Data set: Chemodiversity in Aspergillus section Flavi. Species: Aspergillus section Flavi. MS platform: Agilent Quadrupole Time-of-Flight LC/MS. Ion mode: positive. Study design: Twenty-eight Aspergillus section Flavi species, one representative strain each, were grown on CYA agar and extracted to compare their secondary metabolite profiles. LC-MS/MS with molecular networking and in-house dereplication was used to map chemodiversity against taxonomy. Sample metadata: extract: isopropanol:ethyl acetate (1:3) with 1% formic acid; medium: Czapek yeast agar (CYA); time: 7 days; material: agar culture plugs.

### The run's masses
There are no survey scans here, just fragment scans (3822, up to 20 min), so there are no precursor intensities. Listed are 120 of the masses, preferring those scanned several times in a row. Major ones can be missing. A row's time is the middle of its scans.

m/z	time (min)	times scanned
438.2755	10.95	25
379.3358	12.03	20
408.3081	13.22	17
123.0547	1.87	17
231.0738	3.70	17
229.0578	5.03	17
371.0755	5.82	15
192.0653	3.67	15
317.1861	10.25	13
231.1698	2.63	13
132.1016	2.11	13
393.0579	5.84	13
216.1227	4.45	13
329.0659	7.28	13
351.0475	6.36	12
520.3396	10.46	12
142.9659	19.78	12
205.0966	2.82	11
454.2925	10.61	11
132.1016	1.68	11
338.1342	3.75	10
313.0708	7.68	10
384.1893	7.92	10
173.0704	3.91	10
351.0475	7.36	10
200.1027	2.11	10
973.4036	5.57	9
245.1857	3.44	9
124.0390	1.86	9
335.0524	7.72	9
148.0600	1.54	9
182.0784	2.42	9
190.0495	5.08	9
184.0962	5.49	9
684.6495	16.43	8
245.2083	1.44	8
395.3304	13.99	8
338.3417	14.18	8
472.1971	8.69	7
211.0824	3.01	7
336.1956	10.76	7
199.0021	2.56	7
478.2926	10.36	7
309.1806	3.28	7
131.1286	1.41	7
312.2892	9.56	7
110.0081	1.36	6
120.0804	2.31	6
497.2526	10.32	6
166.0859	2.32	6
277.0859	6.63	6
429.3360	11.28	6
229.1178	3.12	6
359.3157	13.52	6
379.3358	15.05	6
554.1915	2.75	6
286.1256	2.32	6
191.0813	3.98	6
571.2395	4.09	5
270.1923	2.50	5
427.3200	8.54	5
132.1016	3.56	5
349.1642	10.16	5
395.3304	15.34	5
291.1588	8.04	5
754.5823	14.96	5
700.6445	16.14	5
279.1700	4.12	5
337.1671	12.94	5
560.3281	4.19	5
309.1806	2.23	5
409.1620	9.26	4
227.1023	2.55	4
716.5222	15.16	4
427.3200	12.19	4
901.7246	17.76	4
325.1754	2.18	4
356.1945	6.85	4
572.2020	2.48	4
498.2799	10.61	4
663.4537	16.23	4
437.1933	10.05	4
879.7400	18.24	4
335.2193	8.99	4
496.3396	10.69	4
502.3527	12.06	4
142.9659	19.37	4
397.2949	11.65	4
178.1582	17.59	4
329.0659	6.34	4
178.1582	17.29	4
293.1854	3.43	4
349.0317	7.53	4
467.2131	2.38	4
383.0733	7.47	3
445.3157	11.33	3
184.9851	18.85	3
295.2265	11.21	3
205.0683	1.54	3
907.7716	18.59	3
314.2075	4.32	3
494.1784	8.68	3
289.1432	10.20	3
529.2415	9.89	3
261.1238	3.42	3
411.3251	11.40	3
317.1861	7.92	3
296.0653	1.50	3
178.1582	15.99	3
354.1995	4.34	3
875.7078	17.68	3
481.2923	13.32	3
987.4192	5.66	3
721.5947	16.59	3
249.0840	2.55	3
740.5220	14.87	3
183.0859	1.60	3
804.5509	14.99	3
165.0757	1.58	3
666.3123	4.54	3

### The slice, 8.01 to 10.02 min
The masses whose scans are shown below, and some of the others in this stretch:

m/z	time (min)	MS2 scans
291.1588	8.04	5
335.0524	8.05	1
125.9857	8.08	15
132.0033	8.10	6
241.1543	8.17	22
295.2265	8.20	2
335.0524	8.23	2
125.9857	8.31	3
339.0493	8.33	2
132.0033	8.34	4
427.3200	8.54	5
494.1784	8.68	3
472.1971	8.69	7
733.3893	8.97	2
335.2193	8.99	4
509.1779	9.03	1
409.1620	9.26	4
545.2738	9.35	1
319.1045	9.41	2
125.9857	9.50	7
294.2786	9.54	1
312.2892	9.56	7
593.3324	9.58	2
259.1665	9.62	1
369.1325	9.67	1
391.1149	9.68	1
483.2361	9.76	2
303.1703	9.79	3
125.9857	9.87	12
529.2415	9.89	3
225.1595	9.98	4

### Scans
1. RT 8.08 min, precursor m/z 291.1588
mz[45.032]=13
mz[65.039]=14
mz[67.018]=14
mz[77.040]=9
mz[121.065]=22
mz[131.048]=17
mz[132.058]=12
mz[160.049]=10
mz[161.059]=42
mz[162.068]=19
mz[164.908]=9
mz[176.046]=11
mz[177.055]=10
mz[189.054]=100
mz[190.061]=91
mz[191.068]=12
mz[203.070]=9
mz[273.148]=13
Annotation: Likely formula C17H22O4 ([M+H]+, ion C17H23O4+). Confidence 0.96.
Peak assignments:
- 273.148 C17H21O3+ (loss of H2O)
- 203.070 C12H11O3+ (loss of C5H12O)
- 190.061 C11H10O3+•
- 189.054 C11H9O3+
- 177.055 C10H9O3+
- 176.046 C10H8O3+•
- 162.068 C10H10O2+•
- 161.059 C10H9O2+
- 131.048 C9H7O+
- 121.065 C8H9O+
- 67.018 C4H3O+
- 65.039 C5H5+

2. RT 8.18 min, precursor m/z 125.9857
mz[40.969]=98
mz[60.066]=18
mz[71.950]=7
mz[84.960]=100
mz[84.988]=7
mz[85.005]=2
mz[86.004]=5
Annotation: Likely inorganic or metal-containing ion. Confidence 0.80.

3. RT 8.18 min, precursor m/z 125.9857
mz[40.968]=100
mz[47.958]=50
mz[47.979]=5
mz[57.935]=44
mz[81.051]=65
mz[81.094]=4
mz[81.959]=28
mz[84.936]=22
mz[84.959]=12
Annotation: Likely inorganic or metal-containing ion. Confidence 0.65.

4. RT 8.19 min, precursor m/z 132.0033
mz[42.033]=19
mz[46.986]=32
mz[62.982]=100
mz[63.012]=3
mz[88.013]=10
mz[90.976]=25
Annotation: Likely inorganic or metal-containing ion. Confidence 0.80.

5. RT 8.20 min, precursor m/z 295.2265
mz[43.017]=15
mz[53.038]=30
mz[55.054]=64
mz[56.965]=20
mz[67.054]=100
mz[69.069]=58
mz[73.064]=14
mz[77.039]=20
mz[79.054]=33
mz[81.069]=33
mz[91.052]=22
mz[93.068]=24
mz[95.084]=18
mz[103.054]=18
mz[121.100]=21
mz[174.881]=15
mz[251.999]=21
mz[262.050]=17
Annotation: Composition C18H31O3+; not identified further. Confidence 1.00.
Peak assignments:
- 103.054 C8H7+
- 81.069 C6H9+
- 79.054 C6H7+
- 77.039 C6H5+
- 73.064 C4H9O+
- 69.069 C5H9+
- 67.054 C5H7+
- 55.054 C4H7+
- 53.038 C4H5+
- 43.017 C2H3O+

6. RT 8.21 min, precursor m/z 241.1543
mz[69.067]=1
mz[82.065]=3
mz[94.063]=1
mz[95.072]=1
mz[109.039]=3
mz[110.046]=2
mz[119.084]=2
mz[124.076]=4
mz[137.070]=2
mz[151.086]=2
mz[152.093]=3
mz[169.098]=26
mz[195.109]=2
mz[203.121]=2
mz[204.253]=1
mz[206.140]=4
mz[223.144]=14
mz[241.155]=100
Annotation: Likely formula C12H20N2O3 ([M+H]+, ion C12H21N2O3+). Confidence 0.91. Likely class: Diazines. A better scan would help confirm this.
Peak assignments:
- 241.155 C12H21N2O3+ precursor
- 223.144 C12H19N2O2+ (loss of H2O)
- 206.140 C12H18N2O+•
- 169.098 C8H13N2O2+ (loss of C4H8O)
- 151.086 C8H11N2O+ (loss of C4H10O2)
- 137.070 C7H9N2O+
- 124.076 C7H10NO+
- 109.039 C5H5N2O+
- 82.065 C5H8N+
Structure candidates for C12H20N2O3 [M+H]+, most likely first:
- Neohydroxyaspergillic Acid, CC(C)Cc1ncc(C(O)C(C)C)n(O)c1=O (0.17)
- CCC(C)(O)c1cnc(CC(C)C)c(=O)n1O (0.15)
- other (0.68)

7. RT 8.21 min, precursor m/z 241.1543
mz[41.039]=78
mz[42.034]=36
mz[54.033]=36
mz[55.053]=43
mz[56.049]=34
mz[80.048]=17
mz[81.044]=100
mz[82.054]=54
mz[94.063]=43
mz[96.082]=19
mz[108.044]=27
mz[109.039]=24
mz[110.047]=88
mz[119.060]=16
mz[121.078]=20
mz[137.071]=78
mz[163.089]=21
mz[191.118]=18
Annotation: Likely formula C12H20N2O3 ([M+H]+, ion C12H21N2O3+). Confidence 0.89. Likely class: Diazines.
Peak assignments:
- 191.118 C11H15N2O+
- 137.071 C7H9N2O+
- 119.060 C7H7N2+
- 110.047 C5H6N2O+•
- 109.039 C5H5N2O+
- 108.044 C6H6NO+
- 96.082 C6H10N+
- 81.044 C4H5N2+
- 80.048 C5H6N+
- 56.049 C3H6N+
- 55.053 C4H7+
- 54.033 C3H4N+
- 42.034 C2H4N+
- 41.039 C3H5+
Structure candidates for C12H20N2O3 [M+H]+, most likely first:
- CCC(C)(O)c1cnc(CC(C)C)c(=O)n1O (0.23)
- Neohydroxyaspergillic Acid, CC(C)Cc1ncc(C(O)C(C)C)n(O)c1=O (0.19)
- other (0.58)

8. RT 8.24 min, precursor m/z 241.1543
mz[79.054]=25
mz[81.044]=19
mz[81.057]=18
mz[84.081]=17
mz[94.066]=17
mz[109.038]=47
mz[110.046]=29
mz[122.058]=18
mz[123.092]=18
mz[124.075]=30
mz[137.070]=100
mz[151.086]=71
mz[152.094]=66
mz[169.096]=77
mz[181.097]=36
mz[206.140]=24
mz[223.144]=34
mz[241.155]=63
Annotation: Likely formula C12H20N2O3 ([M+H]+, ion C12H21N2O3+). Confidence 0.93. Likely class: Diazines.
Peak assignments:
- 241.155 C12H21N2O3+ precursor
- 223.144 C12H19N2O2+ (loss of H2O)
- 206.140 C12H18N2O+•
- 181.097 C9H13N2O2+ (loss of C3H8O)
- 169.096 C8H13N2O2+ (loss of C4H8O)
- 152.094 C8H12N2O+•
- 151.086 C8H11N2O+ (loss of C4H10O2)
- 137.070 C7H9N2O+
- 124.075 C7H10NO+
- 123.092 C7H11N2+
- 109.038 C5H5N2O+
- 84.081 C5H10N+
- 81.044 C4H5N2+
- 79.054 C6H7+
Structure candidates for C12H20N2O3 [M+H]+, most likely first:
- Neohydroxyaspergillic Acid, CC(C)Cc1ncc(C(O)C(C)C)n(O)c1=O (0.19)
- CCC(C)(O)c1cnc(CC(C)C)c(=O)n1O (0.16)
- other (0.65)

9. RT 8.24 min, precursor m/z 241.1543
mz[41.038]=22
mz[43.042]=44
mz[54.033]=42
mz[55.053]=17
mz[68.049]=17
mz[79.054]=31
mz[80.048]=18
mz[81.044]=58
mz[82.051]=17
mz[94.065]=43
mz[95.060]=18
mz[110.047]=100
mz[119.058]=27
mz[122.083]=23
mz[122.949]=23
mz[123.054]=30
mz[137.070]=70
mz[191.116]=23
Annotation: Likely formula C12H20N2O3 ([M+H]+, ion C12H21N2O3+). Confidence 0.89. Likely class: Diazines.
Peak assignments:
- 137.070 C7H9N2O+
- 110.047 C5H6N2O+•
- 95.060 C5H7N2+
- 94.065 C6H8N+
- 81.044 C4H5N2+
- 79.054 C6H7+
- 68.049 C4H6N+
- 55.053 C4H7+
- 54.033 C3H4N+
- 41.038 C3H5+
Structure candidates for C12H20N2O3 [M+H]+, most likely first:
- CCC(C)(O)c1cnc(CC(C)C)c(=O)n1O (0.23)
- Neohydroxyaspergillic Acid, CC(C)Cc1ncc(C(O)C(C)C)n(O)c1=O (0.19)
- other (0.58)

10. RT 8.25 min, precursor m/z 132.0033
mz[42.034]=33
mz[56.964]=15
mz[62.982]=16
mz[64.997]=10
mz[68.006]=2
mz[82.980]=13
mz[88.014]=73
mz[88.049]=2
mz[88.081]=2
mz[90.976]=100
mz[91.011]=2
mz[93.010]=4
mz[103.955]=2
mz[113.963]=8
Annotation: Likely inorganic or metal-containing ion. A better scan would help confirm this. Confidence 0.78.

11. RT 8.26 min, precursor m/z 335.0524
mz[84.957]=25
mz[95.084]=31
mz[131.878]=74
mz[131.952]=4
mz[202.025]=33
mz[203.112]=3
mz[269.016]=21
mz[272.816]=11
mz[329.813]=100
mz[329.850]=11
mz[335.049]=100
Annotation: Likely inorganic or metal-containing ion. Confidence 0.65.

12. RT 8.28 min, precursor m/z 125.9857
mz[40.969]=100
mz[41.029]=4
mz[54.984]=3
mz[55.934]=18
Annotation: Likely inorganic or metal-containing ion. Confidence 0.65.

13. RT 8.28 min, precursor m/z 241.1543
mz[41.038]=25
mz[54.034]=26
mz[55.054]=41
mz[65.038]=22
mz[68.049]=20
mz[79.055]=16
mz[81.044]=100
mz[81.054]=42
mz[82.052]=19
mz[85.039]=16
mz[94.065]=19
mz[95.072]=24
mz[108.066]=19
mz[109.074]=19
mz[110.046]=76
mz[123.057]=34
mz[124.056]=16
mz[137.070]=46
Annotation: Likely formula C12H20N2O3 ([M+H]+, ion C12H21N2O3+). Confidence 0.88. Likely class: Diazines.
Peak assignments:
- 110.046 C5H6N2O+•
- 108.066 C3H10NO3+
- 94.065 C6H8N+
- 85.039 C3H5N2O+
- 81.044 C4H5N2+
- 79.055 C6H7+
- 68.049 C4H6N+
- 65.038 C5H5+
- 55.054 C4H7+
- 54.034 C3H4N+
- 41.038 C3H5+
Structure candidates for C12H20N2O3 [M+H]+, most likely first:
- CCC(C)(O)c1cnc(CC(C)C)c(=O)n1O (0.23)
- Neohydroxyaspergillic Acid, CC(C)Cc1ncc(C(O)C(C)C)n(O)c1=O (0.19)
- other (0.58)

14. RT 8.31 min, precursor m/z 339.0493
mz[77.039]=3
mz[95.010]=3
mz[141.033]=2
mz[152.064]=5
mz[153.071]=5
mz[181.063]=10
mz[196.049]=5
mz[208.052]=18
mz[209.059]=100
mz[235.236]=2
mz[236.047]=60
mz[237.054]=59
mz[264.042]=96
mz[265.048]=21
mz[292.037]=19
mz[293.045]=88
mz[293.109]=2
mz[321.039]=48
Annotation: Likely formula C18H10O7 ([M+H]+, ion C18H11O7+). Confidence 0.96.
Peak assignments:
- 293.045 C17H9O5+ (loss of CH2O2)
- 237.054 C15H9O3+
- 236.047 C15H8O3+•
- 209.059 C14H9O2+
- 208.052 C14H8O2+•

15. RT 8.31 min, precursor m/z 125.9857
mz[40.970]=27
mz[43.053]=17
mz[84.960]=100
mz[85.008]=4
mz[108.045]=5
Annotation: Likely inorganic or metal-containing ion. Confidence 0.65.

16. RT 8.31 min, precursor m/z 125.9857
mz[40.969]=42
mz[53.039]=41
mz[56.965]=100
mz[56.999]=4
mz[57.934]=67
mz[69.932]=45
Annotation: Likely inorganic or metal-containing ion. Confidence 0.80.

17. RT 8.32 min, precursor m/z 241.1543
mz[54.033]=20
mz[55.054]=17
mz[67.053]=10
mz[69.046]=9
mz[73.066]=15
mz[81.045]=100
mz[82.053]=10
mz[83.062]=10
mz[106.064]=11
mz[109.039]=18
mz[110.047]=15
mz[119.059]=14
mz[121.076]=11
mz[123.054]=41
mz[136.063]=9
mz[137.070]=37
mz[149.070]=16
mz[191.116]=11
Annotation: Likely formula C12H20N2O3 ([M+H]+, ion C12H21N2O3+). Confidence 0.89. Likely class: Diazines.
Peak assignments:
- 137.070 C7H9N2O+
- 123.054 C6H7N2O+
- 121.076 C7H9N2+
- 119.059 C7H7N2+
- 110.047 C5H6N2O+•
- 109.039 C5H5N2O+
- 106.064 C7H8N+
- 81.045 C4H5N2+
- 55.054 C4H7+
- 54.033 C3H4N+
Structure candidates for C12H20N2O3 [M+H]+, most likely first:
- CCC(C)(O)c1cnc(CC(C)C)c(=O)n1O (0.23)
- Neohydroxyaspergillic Acid, CC(C)Cc1ncc(C(O)C(C)C)n(O)c1=O (0.19)
- other (0.58)

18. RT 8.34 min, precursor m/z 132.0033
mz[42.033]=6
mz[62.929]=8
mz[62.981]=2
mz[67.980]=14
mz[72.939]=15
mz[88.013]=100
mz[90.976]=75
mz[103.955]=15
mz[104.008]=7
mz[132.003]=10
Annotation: Likely inorganic or metal-containing ion. A better scan would help confirm this. Confidence 0.78.

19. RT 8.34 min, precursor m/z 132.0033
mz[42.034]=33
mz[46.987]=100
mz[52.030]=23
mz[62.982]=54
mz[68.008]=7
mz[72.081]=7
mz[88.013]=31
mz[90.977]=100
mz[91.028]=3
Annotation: Likely inorganic or metal-containing ion. Confidence 0.80.

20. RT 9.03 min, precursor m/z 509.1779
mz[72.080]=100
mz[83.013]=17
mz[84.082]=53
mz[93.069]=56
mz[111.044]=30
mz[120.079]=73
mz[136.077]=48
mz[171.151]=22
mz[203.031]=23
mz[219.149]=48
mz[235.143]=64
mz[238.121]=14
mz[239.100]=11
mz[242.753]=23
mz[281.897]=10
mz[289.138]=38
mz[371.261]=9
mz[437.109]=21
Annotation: By mass alone: 111.044 C6H7O2+, 83.013 C4H3O2+, 72.080 C4H10N+. No confident formula. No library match.

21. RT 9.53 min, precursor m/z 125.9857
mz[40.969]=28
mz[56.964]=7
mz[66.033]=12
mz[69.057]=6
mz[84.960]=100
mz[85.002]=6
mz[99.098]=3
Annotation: Likely inorganic or metal-containing ion. Confidence 0.80.

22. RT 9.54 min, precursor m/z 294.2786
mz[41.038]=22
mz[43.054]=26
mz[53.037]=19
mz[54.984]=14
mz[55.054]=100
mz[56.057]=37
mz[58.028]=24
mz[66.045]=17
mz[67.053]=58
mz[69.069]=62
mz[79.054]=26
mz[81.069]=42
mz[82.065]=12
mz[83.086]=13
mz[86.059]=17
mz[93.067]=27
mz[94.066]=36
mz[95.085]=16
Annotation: Best ion formula, uncertain: C19H36NO+. Confidence 0.88.
Peak assignments:
- 95.085 C7H11+
- 94.066 C6H8N+
- 86.059 C4H8NO+
- 83.086 C6H11+
- 82.065 C5H8N+
- 81.069 C6H9+
- 79.054 C6H7+
- 69.069 C5H9+
- 58.028 C2H4NO+
- 55.054 C4H7+
- 43.054 C3H7+
- 41.038 C3H5+

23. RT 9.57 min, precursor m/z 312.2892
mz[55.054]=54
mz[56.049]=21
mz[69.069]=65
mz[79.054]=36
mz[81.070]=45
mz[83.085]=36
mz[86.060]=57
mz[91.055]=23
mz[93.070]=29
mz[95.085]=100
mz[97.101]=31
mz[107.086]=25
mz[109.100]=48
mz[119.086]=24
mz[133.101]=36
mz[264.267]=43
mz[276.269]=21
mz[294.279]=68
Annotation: A weak lead: SPB 19:2;O2, C19H37NO2, [M+H]+. Confidence 0.85.
Peak assignments:
- 294.279 C19H36NO+ (loss of H2O)
- 276.269 C19H34N+ (loss of 2 H2O)
- 264.267 C18H34N+ (loss of CH4O2)
- 133.101 C10H13+
- 109.100 C8H13+
- 107.086 C8H11+
- 97.101 C7H13+
- 95.085 C7H11+
- 93.070 C7H9+
- 91.055 C7H7+
- 86.060 C4H8NO+
- 83.085 C6H11+
- 81.070 C6H9+
- 79.054 C6H7+
- 69.069 C5H9+
- 56.049 C3H6N+
- 55.054 C4H7+

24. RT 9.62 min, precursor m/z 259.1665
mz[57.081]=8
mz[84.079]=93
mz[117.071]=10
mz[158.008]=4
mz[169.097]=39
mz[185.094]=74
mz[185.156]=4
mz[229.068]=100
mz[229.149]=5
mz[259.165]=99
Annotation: Best ion formula, uncertain: C12H23N2O4+. Another ion of the same compound would help confirm this.

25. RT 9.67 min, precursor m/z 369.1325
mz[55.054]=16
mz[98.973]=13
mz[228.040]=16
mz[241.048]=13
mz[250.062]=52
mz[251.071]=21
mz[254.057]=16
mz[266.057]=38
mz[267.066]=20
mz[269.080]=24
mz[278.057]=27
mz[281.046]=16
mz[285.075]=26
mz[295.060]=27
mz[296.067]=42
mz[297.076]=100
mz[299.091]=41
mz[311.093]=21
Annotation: Likely formula C21H20O6 ([M+H]+, ion C21H21O6+). Confidence 0.82.
Peak assignments:
- 299.091 C17H15O5+ (loss of C4H6O)
- 297.076 C17H13O5+ (loss of C4H8O)
- 296.067 C17H12O5+•
- 295.060 C17H11O5+ (loss of C4H10O)
- 285.075 C16H13O5+ (loss of C5H8O)
- 278.057 C17H10O4+•
- 269.080 C16H13O4+
- 267.066 C16H11O4+
- 266.057 C16H10O4+•
- 254.057 C15H10O4+•
- 251.071 C16H11O3+
- 250.062 C16H10O3+•
- 241.048 C14H9O4+
- 55.054 C4H7+

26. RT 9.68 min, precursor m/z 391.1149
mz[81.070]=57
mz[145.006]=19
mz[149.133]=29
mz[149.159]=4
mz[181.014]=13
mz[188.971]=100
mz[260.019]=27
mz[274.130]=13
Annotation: Comes out with scan 25, and the two masses fit one molecule, C21H20O6, as [M+H]+ there and [M+Na]+ here. So this ion is probably C21H20NaO6+.

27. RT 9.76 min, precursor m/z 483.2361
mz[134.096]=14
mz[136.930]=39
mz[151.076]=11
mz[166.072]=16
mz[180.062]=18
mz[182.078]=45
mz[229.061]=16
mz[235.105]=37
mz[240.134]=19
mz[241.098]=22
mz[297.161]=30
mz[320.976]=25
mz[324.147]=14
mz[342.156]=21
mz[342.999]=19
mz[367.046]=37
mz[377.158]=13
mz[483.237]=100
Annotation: [M+Na]+ of C27H32N4O3; a weak lead is Aspergillamide E, CC(=O)NC(C(=O)N(C)C(Cc1ccccc1)C(=O)NC=Cc1c[nH]c2ccccc12)C(C)C or something close to it. Another ion of the same compound would help confirm this. Confidence 0.52.
Peak assignments:
- 483.237 C27H32N4NaO3+ precursor
- 342.156 C20H21N3NaO+
- 324.147 C20H19N3Na+
- 240.134 C11H18N3O3+
- 235.105 C10H16N2NaO3+
- 182.078 C7H13NNaO3+
- 180.062 C7H11NNaO3+
- 134.096 C9H12N+

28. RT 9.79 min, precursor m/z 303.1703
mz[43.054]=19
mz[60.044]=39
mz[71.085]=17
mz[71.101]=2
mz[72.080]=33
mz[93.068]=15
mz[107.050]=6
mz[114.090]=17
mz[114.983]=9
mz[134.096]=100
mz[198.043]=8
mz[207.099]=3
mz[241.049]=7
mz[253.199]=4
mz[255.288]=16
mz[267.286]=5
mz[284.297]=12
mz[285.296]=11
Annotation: Likely formula C17H22N2O3 ([M+H]+, ion C17H23N2O3+). Confidence 0.70.
Peak assignments:
- 134.096 C9H12N+
- 72.080 C4H10N+
- 71.085 C5H11+
- 60.044 C2H6NO+
- 43.054 C3H7+

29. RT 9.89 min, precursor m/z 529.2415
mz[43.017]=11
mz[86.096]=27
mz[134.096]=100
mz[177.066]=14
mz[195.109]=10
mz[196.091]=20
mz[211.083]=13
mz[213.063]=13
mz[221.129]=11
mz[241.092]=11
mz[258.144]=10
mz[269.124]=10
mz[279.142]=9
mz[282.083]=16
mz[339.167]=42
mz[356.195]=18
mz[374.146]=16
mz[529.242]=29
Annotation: Best ion formula, uncertain: C28H34N4NaO5+. Another ion of the same compound would help confirm this. Confidence 0.67.
Peak assignments:
- 529.242 C28H34N4NaO5+ precursor
- 374.146 C20H21N3NaO3+
- 282.083 C13H13N3NaO3+
- 279.142 C11H20N4NaO3+
- 269.124 C11H17N4O4+
- 258.144 C11H20N3O4+
- 241.092 C9H13N4O4+
- 213.063 C10H10N2NaO2+
- 177.066 C9H9N2O2+
- 134.096 C9H12N+
- 86.096 C5H12N+

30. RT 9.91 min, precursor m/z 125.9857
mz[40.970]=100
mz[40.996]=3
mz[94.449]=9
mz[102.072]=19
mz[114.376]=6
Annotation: Likely inorganic or metal-containing ion. A better scan would help confirm this. Confidence 0.78.

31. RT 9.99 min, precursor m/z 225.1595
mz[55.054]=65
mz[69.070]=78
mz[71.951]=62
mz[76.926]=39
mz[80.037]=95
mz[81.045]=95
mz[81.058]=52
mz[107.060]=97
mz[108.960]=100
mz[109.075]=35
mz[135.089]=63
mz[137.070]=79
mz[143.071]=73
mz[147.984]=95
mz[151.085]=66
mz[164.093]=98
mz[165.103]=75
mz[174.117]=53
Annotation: Best ion formula, uncertain: C12H21N2O2+. Confidence 0.84.
Peak assignments:
- 165.103 C9H13N2O+ (loss of C3H8O)
- 137.070 C7H9N2O+ (loss of C5H12O)
- 109.075 C6H9N2+
- 107.060 C6H7N2+
- 81.045 C4H5N2+
- 80.037 C4H4N2+•
- 69.070 C5H9+
- 55.054 C4H7+
Structure candidates for C12H20N2O2 [M+H]+, most likely first:
- Aspergillic acid, CCC(C)c1cnc(CC(C)C)c(=O)n1O (0.34)
- Deoxyneo-beta-hydroxyaspergillic acid, CC(C)Cc1ncc(CC(C)(C)O)[nH]c1=O (0.10)
- other (0.56)

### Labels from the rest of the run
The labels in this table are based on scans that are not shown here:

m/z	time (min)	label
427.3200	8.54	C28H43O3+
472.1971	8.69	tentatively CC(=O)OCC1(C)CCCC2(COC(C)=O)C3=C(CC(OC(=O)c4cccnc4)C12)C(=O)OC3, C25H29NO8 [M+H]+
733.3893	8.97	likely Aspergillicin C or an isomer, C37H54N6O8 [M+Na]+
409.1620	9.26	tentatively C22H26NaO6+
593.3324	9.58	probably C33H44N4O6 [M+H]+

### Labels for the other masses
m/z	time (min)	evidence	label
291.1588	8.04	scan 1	probably C17H22O4 [M+H]+
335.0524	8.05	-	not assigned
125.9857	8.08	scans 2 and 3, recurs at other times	probably an inorganic or metal-containing ion (perhaps background, or a peak's tail)
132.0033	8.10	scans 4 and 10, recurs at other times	probably an inorganic or metal-containing ion (perhaps background, or a peak's tail)
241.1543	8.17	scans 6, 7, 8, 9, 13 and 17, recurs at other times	probably C12H20N2O3 [M+H]+ (perhaps background, or a peak's tail)
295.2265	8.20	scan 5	C18H31O3+
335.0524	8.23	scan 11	probably an inorganic or metal-containing ion
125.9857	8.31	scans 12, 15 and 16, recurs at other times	probably an inorganic or metal-containing ion (perhaps background, or a peak's tail)
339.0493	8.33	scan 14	probably C18H10O7 [M+H]+
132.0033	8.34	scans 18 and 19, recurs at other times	probably an inorganic or metal-containing ion (perhaps background, or a peak's tail)
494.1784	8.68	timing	probably [M+Na]+ of the molecule that gives 472.1971 (C25H29NO8)
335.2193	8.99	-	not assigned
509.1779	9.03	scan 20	not assigned
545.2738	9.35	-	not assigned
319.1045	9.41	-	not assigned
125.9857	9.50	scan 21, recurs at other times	probably an inorganic or metal-containing ion (perhaps background, or a peak's tail)
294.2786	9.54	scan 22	tentatively C19H36NO+
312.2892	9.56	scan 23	tentatively SPB 19:2;O2, C19H37NO2 [M+H]+
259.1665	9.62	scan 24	tentatively C12H23N2O4+
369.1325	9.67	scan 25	probably C21H20O6 [M+H]+
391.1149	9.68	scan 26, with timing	probably [M+Na]+ of the molecule that gives 369.1325 (C21H20O6)
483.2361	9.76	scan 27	tentatively Aspergillamide E or an isomer, C27H32N4O3 [M+Na]+
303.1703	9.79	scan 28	probably C17H22N2O3 [M+H]+
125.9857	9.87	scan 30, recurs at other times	probably an inorganic or metal-containing ion (perhaps background, or a peak's tail)
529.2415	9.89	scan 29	tentatively C28H34N4NaO5+
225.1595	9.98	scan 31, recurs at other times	tentatively C12H21N2O2+ (perhaps background, or a peak's tail)

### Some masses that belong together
- At 8.69 min, 2 masses probably come from one molecule, tentatively CC(=O)OCC1(C)CCCC2(COC(C)=O)C3=C(CC(OC(=O)c4cccnc4)C12)C(=O)OC3 (C25H29NO8): 472.1971 [M+H]+ and 494.1784 [M+Na]+.
- At 9.67 min, 2 masses probably come from one molecule, C21H20O6: 369.1325 [M+H]+ and 391.1149 [M+Na]+.